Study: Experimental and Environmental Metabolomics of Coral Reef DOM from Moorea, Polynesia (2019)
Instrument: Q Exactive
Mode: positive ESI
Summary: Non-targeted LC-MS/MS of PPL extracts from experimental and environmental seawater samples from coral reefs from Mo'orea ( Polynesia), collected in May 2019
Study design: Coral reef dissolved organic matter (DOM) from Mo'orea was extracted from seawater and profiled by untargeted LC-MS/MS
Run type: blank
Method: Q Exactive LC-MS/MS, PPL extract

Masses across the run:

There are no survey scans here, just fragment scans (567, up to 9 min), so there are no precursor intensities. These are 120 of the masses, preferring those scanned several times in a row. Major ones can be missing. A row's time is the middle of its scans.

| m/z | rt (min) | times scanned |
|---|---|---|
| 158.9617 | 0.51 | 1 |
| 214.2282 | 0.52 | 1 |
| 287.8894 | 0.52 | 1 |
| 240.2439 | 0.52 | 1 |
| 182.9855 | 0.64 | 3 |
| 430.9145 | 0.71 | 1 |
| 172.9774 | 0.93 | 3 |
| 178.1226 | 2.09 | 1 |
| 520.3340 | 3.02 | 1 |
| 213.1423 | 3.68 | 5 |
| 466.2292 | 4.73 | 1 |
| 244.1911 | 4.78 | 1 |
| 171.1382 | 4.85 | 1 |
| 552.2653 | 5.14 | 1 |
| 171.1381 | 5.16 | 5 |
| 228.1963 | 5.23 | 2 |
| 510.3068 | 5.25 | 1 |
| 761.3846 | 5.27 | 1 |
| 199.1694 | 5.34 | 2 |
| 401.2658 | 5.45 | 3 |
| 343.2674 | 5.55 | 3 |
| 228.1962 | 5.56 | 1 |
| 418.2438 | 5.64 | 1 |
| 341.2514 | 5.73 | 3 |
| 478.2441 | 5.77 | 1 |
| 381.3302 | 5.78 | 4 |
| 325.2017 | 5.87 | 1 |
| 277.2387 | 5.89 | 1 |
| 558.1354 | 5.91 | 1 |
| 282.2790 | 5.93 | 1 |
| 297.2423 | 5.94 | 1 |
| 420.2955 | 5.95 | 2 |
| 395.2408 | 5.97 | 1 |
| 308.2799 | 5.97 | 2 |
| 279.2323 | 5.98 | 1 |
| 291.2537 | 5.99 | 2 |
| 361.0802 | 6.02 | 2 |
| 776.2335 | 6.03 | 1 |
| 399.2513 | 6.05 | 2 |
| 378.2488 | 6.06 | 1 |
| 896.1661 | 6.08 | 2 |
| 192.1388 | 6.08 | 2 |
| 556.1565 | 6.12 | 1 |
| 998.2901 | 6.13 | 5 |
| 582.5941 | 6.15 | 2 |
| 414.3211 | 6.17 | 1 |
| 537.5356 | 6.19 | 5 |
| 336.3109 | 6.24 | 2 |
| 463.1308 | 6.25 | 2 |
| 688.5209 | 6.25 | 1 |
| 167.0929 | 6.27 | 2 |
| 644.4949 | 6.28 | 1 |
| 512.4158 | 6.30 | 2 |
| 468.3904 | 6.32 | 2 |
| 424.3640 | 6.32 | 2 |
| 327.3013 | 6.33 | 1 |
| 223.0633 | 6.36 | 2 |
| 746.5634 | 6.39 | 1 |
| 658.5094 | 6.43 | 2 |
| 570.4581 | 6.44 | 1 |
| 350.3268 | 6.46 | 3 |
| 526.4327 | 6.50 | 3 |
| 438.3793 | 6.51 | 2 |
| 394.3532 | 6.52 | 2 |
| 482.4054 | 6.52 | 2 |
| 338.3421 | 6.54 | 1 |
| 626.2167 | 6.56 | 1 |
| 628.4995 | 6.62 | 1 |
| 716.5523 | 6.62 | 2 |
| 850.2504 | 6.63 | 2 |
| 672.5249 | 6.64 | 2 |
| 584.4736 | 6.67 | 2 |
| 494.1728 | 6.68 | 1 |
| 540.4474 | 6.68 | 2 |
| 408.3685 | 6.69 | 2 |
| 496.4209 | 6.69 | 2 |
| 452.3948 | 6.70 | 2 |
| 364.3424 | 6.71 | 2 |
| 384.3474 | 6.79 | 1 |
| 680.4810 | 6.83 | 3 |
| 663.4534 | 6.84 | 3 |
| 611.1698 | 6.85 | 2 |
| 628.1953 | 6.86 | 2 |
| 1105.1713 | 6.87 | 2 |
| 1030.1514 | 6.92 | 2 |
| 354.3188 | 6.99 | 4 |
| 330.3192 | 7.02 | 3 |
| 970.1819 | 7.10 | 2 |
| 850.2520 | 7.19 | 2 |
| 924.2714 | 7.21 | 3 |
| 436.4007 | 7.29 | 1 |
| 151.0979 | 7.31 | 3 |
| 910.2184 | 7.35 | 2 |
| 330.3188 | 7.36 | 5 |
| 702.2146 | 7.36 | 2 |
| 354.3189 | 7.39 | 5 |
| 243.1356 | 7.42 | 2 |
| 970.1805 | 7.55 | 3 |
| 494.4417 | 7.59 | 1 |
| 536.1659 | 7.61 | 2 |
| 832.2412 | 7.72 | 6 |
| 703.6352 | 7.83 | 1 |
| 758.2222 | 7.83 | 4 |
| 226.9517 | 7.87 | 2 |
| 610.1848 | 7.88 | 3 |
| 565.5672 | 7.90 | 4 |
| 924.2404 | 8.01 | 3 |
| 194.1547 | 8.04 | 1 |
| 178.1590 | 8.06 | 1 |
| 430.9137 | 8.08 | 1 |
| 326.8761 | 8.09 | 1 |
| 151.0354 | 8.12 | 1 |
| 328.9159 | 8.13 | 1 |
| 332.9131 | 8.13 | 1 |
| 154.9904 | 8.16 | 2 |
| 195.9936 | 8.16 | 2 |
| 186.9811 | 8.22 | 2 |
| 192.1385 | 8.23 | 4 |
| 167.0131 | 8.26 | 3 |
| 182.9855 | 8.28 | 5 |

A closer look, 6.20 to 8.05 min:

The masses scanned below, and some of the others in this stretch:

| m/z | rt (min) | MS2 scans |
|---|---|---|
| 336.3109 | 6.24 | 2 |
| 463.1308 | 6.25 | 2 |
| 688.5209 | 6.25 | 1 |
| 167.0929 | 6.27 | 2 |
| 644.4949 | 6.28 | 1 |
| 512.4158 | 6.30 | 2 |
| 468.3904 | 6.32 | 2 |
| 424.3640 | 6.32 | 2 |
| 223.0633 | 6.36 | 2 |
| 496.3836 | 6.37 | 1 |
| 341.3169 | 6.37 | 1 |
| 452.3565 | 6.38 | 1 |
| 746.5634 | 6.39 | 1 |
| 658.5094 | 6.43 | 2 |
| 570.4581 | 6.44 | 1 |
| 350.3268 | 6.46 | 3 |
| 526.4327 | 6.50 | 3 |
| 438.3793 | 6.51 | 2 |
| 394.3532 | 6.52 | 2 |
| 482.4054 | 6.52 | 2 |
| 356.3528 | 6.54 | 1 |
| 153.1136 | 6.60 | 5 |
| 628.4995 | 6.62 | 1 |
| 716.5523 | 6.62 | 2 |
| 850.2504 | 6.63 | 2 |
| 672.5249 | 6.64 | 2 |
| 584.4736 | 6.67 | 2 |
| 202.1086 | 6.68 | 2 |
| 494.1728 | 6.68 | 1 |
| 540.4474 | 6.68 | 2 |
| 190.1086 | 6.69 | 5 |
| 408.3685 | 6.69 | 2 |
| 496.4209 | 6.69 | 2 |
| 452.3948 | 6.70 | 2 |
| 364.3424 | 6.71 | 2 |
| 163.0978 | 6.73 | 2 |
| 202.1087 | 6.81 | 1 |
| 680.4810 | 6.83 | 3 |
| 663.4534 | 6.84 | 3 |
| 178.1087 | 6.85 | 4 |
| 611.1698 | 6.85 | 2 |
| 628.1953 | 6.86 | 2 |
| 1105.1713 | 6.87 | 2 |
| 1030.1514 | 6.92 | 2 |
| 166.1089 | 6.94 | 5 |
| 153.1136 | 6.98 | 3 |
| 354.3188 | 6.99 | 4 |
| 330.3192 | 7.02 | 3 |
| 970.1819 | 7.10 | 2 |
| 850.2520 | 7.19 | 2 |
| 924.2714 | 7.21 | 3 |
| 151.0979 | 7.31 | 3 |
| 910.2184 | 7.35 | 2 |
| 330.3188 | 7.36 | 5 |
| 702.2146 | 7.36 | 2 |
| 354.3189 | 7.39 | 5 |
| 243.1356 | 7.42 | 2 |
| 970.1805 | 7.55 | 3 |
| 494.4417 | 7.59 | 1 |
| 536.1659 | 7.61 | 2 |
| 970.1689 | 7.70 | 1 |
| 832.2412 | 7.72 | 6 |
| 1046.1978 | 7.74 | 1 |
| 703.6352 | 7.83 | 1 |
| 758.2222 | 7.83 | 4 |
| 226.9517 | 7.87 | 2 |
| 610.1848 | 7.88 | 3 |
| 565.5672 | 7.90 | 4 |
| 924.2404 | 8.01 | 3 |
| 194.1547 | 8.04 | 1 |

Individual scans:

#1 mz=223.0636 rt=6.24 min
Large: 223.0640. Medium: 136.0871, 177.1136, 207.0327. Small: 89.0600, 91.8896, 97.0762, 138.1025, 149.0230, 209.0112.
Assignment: By mass alone: 136.0871 C7H10N3+, 97.0762 C5H9N2+, 89.0600 C4H9O2+. Commonly read as 89.0600 (polyethylene glycol unit), though other structures fit.

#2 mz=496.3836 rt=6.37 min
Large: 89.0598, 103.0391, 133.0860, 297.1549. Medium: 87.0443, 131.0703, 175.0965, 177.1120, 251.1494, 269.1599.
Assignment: Ion C25H54NO8+, likely [M+NH4]+ of C25H50O8; structure open. Estimated probability 0.92.
Peak formulas, by exact mass: 87.0443 C4H7O2+ | 89.0598 C4H9O2+ | 103.0391 C4H7O3+ | 131.0703 C6H11O3+ | 133.0860 C6H13O3+ | 175.0965 C8H15O4+ | 177.1120 C8H17O4+ | 251.1494 C11H23O6+ | 269.1599 C11H25O7+ | 297.1549 C12H25O8+

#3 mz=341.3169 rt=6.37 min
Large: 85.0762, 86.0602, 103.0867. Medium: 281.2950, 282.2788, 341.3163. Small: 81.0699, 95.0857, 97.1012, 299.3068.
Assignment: Ion C20H41N2O2+, likely [M+H]+ of C20H40N2O2; structure open. Estimated probability 0.99.
Possible structures for C20H40N2O2 [M+H]+ (probability): CCCCCCCCCCCCCCCC(=O)NCCNC(C)=O (in silico) 0.20 | other 0.80
Peak formulas, by exact mass: 85.0762 C4H9N2+ | 86.0602 C4H8NO+ | 103.0867 C4H11N2O+ | 281.2950 C18H37N2+ loss of C2H4O2 | 282.2788 C18H36NO+ loss of C2H5NO | 341.3163 C20H41N2O2+ precursor

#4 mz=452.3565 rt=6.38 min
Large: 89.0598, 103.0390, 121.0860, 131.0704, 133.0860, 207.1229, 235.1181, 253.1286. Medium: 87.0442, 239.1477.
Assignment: Ion C23H50NO7+, likely [M+NH4]+ of C23H46O7; structure open. Estimated probability 0.93.
Peak formulas, by exact mass: 87.0442 C4H7O2+ | 89.0598 C4H9O2+ | 103.0390 C4H7O3+ | 121.0860 C5H13O3+ | 131.0704 C6H11O3+ | 133.0860 C6H13O3+ | 207.1229 C9H19O5+ | 235.1181 C10H19O6+ | 253.1286 C10H21O7+

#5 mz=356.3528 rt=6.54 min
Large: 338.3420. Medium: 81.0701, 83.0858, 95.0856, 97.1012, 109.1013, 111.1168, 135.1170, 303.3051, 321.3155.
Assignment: Composition C22H46NO2+; not identified further. Estimated probability 1.00. Likely class: Fatty Acyls.
Peak formulas, by exact mass: 81.0701 C6H9+ | 83.0858 C6H11+ | 95.0856 C7H11+ | 97.1012 C7H13+ | 109.1013 C8H13+ | 111.1168 C8H15+ | 135.1170 C10H15+ | 303.3051 C22H39+ loss of 2 H2O + NH3 | 321.3155 C22H41O+ loss of H2O + NH3 | 338.3420 C22H44NO+ loss of H2O

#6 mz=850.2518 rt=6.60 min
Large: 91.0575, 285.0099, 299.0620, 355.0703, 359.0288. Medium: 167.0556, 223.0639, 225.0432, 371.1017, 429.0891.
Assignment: Reads as siloxane background ion. Estimated probability 0.95.

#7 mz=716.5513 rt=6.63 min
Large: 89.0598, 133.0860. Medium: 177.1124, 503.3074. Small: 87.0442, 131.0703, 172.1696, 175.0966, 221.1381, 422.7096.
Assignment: Ion C36H78NO12+, likely [M+NH4]+ of C36H74O12; structure open. Estimated probability 0.76.
Possible structures for C36H74O12 [M+NH4]+ (probability): CCCCCCCCCCCCCCOCCOCCOCCOCCOCCOCCOCCOCCOCCOCCOCCO 0.46 | other 0.54
Peak formulas, by exact mass: 87.0442 C4H7O2+ | 89.0598 C4H9O2+ | 133.0860 C6H13O3+ | 177.1124 C8H17O4+ | 221.1381 C10H21O5+ | 503.3074 C22H47O12+

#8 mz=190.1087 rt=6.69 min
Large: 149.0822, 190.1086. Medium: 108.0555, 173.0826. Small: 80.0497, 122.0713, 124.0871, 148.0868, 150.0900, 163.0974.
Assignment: Composition C9H12N5+; not identified further. Estimated probability 0.99.
Peak formulas, by exact mass: 80.0497 C5H6N+ | 108.0555 C5H6N3+ loss of C4H6N2 | 122.0713 C6H8N3+ loss of C3H4N2 | 124.0871 C6H10N3+ loss of C3H2N2 | 148.0868 C8H10N3+ loss of CH2N2 | 149.0822 C7H9N4+ loss of C2H3N | 163.0974 C8H11N4+ loss of HCN | 173.0826 C9H9N4+ loss of NH3 | 190.1086 C9H12N5+ precursor

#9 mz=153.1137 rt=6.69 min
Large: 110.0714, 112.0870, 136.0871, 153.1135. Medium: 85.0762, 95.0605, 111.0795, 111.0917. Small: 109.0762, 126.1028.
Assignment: Composition C7H13N4+; not identified further. Estimated probability 1.00.
Peak formulas, by exact mass: 85.0762 C4H9N2+ loss of C3H4N2 | 95.0605 C5H7N2+ loss of C2H6N2 | 109.0762 C6H9N2+ loss of CH4N2 | 110.0714 C5H8N3+ loss of C2H5N | 111.0917 C6H11N2+ loss of CH2N2 | 112.0870 C5H10N3+ loss of C2H3N | 126.1028 C6H12N3+ loss of HCN | 136.0871 C7H10N3+ loss of NH3 | 153.1135 C7H13N4+ precursor

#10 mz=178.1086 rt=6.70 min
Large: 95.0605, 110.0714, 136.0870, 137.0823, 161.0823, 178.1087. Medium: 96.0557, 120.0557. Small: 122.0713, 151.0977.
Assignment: Composition C8H12N5+; not identified further. Estimated probability 1.00.
Peak formulas, by exact mass: 95.0605 C5H7N2+ loss of C3H5N3 | 96.0557 C4H6N3+ loss of C4H6N2 | 110.0714 C5H8N3+ loss of C3H4N2 | 120.0557 C6H6N3+ loss of C2H6N2 | 122.0713 C6H8N3+ loss of C2H4N2 | 136.0870 C7H10N3+ loss of CH2N2 | 137.0823 C6H9N4+ loss of C2H3N | 151.0977 C7H11N4+ loss of HCN | 161.0823 C8H9N4+ loss of NH3 | 178.1087 C8H12N5+ precursor

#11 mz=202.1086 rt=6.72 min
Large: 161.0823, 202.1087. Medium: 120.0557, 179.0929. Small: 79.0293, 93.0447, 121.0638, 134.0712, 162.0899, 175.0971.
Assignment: Composition C10H12N5+; not identified further. Estimated probability 0.99.
Peak formulas, by exact mass: 79.0293 C4H3N2+ | 93.0447 C5H5N2+ | 120.0557 C6H6N3+ loss of C4H6N2 | 134.0712 C7H8N3+ loss of C3H4N2 | 161.0823 C8H9N4+ loss of C2H3N | 175.0971 C9H11N4+ loss of HCN | 202.1087 C10H12N5+ precursor

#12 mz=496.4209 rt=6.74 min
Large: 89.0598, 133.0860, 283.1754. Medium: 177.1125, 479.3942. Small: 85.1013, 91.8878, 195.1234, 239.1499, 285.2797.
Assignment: Ion C26H58NO7+, likely [M+NH4]+ of C26H54O7; structure open. Estimated probability 0.91.
Peak formulas, by exact mass: 85.1013 C6H13+ | 283.1754 C12H27O7+ | 479.3942 C26H55O7+ loss of NH3

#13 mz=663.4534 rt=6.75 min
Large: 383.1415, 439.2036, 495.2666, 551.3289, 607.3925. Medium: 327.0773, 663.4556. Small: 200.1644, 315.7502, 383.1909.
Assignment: Putatively Tris(2,4-di-tert-butylphenyl)phosphate (C42H63O4P, [M+H]+): CC(C)(C)c1ccc(OP(=O)(Oc2ccc(C(C)(C)C)cc2C(C)(C)C)Oc2ccc(C(C)(C)C)cc2C(C)(C)C)c(C(C)(C)C)c1.
Peak formulas, by exact mass: 383.1415 C22H24O4P+ | 439.2036 C26H32O4P+ | 495.2666 C30H40O4P+ | 551.3289 C34H48O4P+ | 607.3925 C38H56O4P+ loss of C4H8 | 663.4556 C42H64O4P+ precursor

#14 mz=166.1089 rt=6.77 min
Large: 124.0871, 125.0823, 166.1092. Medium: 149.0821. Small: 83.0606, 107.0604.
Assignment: Composition C7H12N5+; not identified further. Estimated probability 1.00.
Peak formulas, by exact mass: 124.0871 C6H10N3+ loss of CH2N2 | 125.0823 C5H9N4+ loss of C2H3N | 149.0821 C7H9N4+ loss of NH3 | 166.1092 C7H12N5+ precursor

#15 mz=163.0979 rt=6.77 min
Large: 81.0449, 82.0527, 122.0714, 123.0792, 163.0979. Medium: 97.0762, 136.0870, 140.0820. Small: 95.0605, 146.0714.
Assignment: Composition C8H11N4+; not identified further. Estimated probability 1.00.
Peak formulas, by exact mass: 81.0449 C4H5N2+ loss of C4H6N2 | 95.0605 C5H7N2+ loss of C3H4N2 | 97.0762 C5H9N2+ loss of C3H2N2 | 122.0714 C6H8N3+ loss of C2H3N | 123.0792 C6H9N3+• | 136.0870 C7H10N3+ loss of HCN | 146.0714 C8H8N3+ loss of NH3 | 163.0979 C8H11N4+ precursor

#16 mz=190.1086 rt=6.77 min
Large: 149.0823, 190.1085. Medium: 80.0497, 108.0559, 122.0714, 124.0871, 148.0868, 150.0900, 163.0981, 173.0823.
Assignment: Composition C9H12N5+; not identified further. Estimated probability 0.99.
Peak formulas, by exact mass: 80.0497 C5H6N+ | 108.0559 C5H6N3+ loss of C4H6N2 | 122.0714 C6H8N3+ loss of C3H4N2 | 124.0871 C6H10N3+ loss of C3H2N2 | 148.0868 C8H10N3+ loss of CH2N2 | 149.0823 C7H9N4+ loss of C2H3N | 150.0900 C7H10N4+• | 163.0981 C8H11N4+ loss of HCN | 173.0823 C9H9N4+ loss of NH3 | 190.1085 C9H12N5+ precursor

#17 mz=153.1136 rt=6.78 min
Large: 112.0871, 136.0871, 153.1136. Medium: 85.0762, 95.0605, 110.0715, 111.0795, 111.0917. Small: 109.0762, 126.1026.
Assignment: Composition C7H13N4+; not identified further. Estimated probability 1.00.
Peak formulas, by exact mass: 85.0762 C4H9N2+ loss of C3H4N2 | 95.0605 C5H7N2+ loss of C2H6N2 | 109.0762 C6H9N2+ loss of CH4N2 | 110.0715 C5H8N3+ loss of C2H5N | 111.0917 C6H11N2+ loss of CH2N2 | 112.0871 C5H10N3+ loss of C2H3N | 136.0871 C7H10N3+ loss of NH3 | 153.1136 C7H13N4+ precursor

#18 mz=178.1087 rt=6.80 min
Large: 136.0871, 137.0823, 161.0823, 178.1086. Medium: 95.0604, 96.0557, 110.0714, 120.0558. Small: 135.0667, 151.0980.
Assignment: Composition C8H12N5+; not identified further. Estimated probability 1.00.
Peak formulas, by exact mass: 95.0604 C5H7N2+ loss of C3H5N3 | 96.0557 C4H6N3+ loss of C4H6N2 | 110.0714 C5H8N3+ loss of C3H4N2 | 120.0558 C6H6N3+ loss of C2H6N2 | 135.0667 C6H7N4+ loss of C2H5N | 136.0871 C7H10N3+ loss of CH2N2 | 137.0823 C6H9N4+ loss of C2H3N | 151.0980 C7H11N4+ loss of HCN | 161.0823 C8H9N4+ loss of NH3 | 178.1086 C8H12N5+ precursor

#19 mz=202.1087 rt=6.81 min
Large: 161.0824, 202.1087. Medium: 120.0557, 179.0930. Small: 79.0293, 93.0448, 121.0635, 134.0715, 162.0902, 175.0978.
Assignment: Composition C10H12N5+; not identified further. Estimated probability 0.99.
Peak formulas, by exact mass: 79.0293 C4H3N2+ | 93.0448 C5H5N2+ | 120.0557 C6H6N3+ loss of C4H6N2 | 134.0715 C7H8N3+ loss of C3H4N2 | 161.0824 C8H9N4+ loss of C2H3N | 175.0978 C9H11N4+ loss of HCN | 202.1087 C10H12N5+ precursor

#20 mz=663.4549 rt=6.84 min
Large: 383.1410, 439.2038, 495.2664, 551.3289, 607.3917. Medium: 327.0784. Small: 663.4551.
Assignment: [M+H]+, C42H63O4P, CC(C)(C)c1ccc(OP(=O)(Oc2ccc(C(C)(C)C)cc2C(C)(C)C)Oc2ccc(C(C)(C)C)cc2C(C)(C)C)c(C(C)(C)C)c1, Tris(2,4-di-tert-butylphenyl)phosphate [level 2] Regioisomers cannot be ruled out by MS2.
Peak formulas, by exact mass: 383.1410 C22H24O4P+ | 439.2038 C26H32O4P+ | 495.2664 C30H40O4P+ | 551.3289 C34H48O4P+ | 607.3917 C38H56O4P+ loss of C4H8 | 663.4551 C42H64O4P+ precursor

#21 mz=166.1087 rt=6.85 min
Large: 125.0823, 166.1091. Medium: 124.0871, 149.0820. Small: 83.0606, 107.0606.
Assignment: Composition C7H12N5+; not identified further. Estimated probability 1.00.
Peak formulas, by exact mass: 124.0871 C6H10N3+ loss of CH2N2 | 125.0823 C5H9N4+ loss of C2H3N | 149.0820 C7H9N4+ loss of NH3 | 166.1091 C7H12N5+ precursor

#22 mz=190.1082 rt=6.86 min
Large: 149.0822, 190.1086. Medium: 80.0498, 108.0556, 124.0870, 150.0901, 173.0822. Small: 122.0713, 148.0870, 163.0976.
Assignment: Composition C9H12N5+; not identified further. Estimated probability 0.99.
Peak formulas, by exact mass: 80.0498 C5H6N+ | 108.0556 C5H6N3+ loss of C4H6N2 | 122.0713 C6H8N3+ loss of C3H4N2 | 124.0870 C6H10N3+ loss of C3H2N2 | 148.0870 C8H10N3+ loss of CH2N2 | 149.0822 C7H9N4+ loss of C2H3N | 150.0901 C7H10N4+• | 163.0976 C8H11N4+ loss of HCN | 173.0822 C9H9N4+ loss of NH3 | 190.1086 C9H12N5+ precursor

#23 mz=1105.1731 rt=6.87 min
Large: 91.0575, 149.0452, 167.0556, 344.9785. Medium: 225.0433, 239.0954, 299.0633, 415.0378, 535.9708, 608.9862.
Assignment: Reads as siloxane background ion. Estimated probability 0.95.

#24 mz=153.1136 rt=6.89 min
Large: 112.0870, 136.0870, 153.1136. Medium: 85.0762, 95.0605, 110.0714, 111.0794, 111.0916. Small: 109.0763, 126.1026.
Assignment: Composition C7H13N4+; not identified further. Estimated probability 1.00.
Peak formulas, by exact mass: 85.0762 C4H9N2+ loss of C3H4N2 | 95.0605 C5H7N2+ loss of C2H6N2 | 109.0763 C6H9N2+ loss of CH4N2 | 110.0714 C5H8N3+ loss of C2H5N | 111.0916 C6H11N2+ loss of CH2N2 | 112.0870 C5H10N3+ loss of C2H3N | 126.1026 C6H12N3+ loss of HCN | 136.0870 C7H10N3+ loss of NH3 | 153.1136 C7H13N4+ precursor

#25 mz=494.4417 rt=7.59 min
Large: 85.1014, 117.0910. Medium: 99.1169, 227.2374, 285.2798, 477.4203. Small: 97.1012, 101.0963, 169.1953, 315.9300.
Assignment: Ion C27H60NO6+, likely [M+NH4]+ of C27H56O6; structure open. Estimated probability 0.97.
Possible structures for C27H56O6 [M+NH4]+ (probability): CCCCCCCCCCCCOCC(C)OCC(C)OCC(C)OCC(C)OCC(C)O (in silico) 0.20 | CCCCCCCCCCCCOC(C)COC(C)COC(C)COC(C)COC(C)CO 0.07 | other 0.73
Peak formulas, by exact mass: 85.1014 C6H13+ | 97.1012 C7H13+ | 99.1169 C7H15+ | 101.0963 C6H13O+ | 117.0910 C6H13O2+ | 169.1953 C12H25+ | 227.2374 C15H31O+

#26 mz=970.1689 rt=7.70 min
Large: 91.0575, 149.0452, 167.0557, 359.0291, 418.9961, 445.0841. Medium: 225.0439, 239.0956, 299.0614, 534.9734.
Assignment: Reads as siloxane background ion. Estimated probability 0.95.

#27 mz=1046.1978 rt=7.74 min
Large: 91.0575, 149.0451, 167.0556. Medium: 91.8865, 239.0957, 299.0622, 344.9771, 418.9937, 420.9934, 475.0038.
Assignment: Reads as siloxane background ion. Estimated probability 0.95.

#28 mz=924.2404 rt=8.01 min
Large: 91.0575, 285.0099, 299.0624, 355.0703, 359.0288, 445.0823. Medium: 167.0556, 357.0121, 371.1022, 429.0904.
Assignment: Reads as siloxane background ion. Estimated probability 0.95.

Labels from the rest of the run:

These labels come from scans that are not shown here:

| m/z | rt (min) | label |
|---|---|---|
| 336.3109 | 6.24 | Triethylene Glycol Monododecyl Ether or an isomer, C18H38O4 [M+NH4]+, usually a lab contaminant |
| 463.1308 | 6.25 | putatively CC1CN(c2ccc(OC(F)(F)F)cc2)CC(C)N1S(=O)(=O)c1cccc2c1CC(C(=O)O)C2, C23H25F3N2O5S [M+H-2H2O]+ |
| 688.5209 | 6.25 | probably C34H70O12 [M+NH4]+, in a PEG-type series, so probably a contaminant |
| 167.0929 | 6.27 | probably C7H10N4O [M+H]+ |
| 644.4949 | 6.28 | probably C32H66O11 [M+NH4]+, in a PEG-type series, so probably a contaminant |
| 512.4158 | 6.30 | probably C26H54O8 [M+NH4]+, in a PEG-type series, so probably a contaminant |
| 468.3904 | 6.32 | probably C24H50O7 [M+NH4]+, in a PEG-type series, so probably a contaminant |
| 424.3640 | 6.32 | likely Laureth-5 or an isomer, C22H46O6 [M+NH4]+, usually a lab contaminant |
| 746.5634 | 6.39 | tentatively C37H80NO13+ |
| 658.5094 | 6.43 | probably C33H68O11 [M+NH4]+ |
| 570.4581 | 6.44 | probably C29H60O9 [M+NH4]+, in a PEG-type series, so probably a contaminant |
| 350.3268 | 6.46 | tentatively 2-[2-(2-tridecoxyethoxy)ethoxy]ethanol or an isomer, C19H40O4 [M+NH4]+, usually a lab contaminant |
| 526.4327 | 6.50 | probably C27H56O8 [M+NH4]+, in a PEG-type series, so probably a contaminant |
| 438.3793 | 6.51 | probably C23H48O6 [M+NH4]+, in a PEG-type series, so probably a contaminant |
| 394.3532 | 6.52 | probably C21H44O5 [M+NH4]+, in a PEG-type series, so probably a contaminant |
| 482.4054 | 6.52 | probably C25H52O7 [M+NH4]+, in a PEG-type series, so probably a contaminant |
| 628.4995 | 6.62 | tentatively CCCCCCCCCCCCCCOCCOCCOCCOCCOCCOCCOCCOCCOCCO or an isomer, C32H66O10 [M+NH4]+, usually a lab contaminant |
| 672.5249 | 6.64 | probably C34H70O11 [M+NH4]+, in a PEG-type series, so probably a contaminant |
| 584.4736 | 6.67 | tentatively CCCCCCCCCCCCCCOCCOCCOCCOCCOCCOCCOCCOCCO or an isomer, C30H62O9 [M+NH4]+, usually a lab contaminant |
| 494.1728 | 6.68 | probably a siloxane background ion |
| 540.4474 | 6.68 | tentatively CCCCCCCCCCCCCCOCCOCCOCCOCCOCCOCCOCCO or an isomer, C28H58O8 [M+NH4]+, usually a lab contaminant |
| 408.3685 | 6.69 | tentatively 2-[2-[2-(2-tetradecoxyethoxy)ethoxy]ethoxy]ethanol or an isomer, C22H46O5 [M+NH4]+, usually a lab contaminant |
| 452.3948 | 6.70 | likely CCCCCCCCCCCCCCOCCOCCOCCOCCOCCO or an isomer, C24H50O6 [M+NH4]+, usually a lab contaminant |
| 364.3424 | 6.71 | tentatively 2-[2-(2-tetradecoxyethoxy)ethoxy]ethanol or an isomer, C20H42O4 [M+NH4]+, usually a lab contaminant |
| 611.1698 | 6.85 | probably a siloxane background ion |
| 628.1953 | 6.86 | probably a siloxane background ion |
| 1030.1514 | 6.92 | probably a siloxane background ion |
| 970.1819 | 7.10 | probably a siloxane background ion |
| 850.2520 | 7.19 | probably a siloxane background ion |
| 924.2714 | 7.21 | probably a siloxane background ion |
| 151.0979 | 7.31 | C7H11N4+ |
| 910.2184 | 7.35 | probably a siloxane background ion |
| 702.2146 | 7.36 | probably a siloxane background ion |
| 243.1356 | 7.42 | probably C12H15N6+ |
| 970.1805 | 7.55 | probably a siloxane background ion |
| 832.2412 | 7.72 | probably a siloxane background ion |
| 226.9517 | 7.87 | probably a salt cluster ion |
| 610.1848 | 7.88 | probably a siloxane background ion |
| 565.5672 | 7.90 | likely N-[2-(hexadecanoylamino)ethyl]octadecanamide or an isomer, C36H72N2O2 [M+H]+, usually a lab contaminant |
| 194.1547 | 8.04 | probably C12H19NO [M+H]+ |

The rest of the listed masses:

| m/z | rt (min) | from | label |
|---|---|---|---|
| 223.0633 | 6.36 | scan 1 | no label |
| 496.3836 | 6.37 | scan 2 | probably C25H50O8 [M+NH4]+ |
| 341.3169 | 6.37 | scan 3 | probably C20H40N2O2 [M+H]+ |
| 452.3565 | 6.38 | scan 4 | probably C23H46O7 [M+NH4]+ |
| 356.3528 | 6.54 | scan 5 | C22H46NO2+ |
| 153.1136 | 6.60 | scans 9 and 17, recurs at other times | C7H13N4+ (perhaps background, or a peak's tail) |
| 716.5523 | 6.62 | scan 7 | probably C36H74O12 [M+NH4]+, in a PEG-type series, so probably a contaminant |
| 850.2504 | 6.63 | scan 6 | probably a siloxane background ion |
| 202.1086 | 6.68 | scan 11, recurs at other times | C10H12N5+ (perhaps background, or a peak's tail) |
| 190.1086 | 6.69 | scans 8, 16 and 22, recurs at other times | C9H12N5+ (perhaps background, or a peak's tail) |
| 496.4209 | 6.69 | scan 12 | probably C26H54O7 [M+NH4]+, in a PEG-type series, so probably a contaminant |
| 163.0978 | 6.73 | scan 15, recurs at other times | C8H11N4+ (perhaps background, or a peak's tail) |
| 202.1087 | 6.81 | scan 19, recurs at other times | C10H12N5+ (perhaps background, or a peak's tail) |
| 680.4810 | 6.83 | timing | probably [M+NH4]+ of the molecule that gives 663.4534 (putatively Tris(2,4-di-tert-butylphenyl)phosphate), usually a lab contaminant |
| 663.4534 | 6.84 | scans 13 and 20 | putatively Tris(2,4-di-tert-butylphenyl)phosphate, C42H63O4P [M+H]+, usually a lab contaminant |
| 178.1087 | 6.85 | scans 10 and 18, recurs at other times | C8H12N5+ (perhaps background, or a peak's tail) |
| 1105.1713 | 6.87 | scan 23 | probably a siloxane background ion |
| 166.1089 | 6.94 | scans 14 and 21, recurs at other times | C7H12N5+ (perhaps background, or a peak's tail) |
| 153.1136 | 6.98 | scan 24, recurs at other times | C7H13N4+ (perhaps background, or a peak's tail) |
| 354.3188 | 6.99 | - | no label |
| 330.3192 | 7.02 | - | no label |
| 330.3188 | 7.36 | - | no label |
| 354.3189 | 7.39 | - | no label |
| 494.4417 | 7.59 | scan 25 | probably C27H56O6 [M+NH4]+ |
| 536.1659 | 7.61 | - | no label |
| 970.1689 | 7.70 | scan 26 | probably a siloxane background ion |
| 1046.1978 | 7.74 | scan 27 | probably a siloxane background ion |
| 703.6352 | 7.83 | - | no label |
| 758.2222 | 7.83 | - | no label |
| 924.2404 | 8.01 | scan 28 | probably a siloxane background ion |

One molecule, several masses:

- At 6.84 min, 2 masses probably come from one molecule, putatively Tris(2,4-di-tert-butylphenyl)phosphate (C42H63O4P), usually a lab contaminant: 663.4534 [M+H]+ and 680.4810 [M+NH4]+.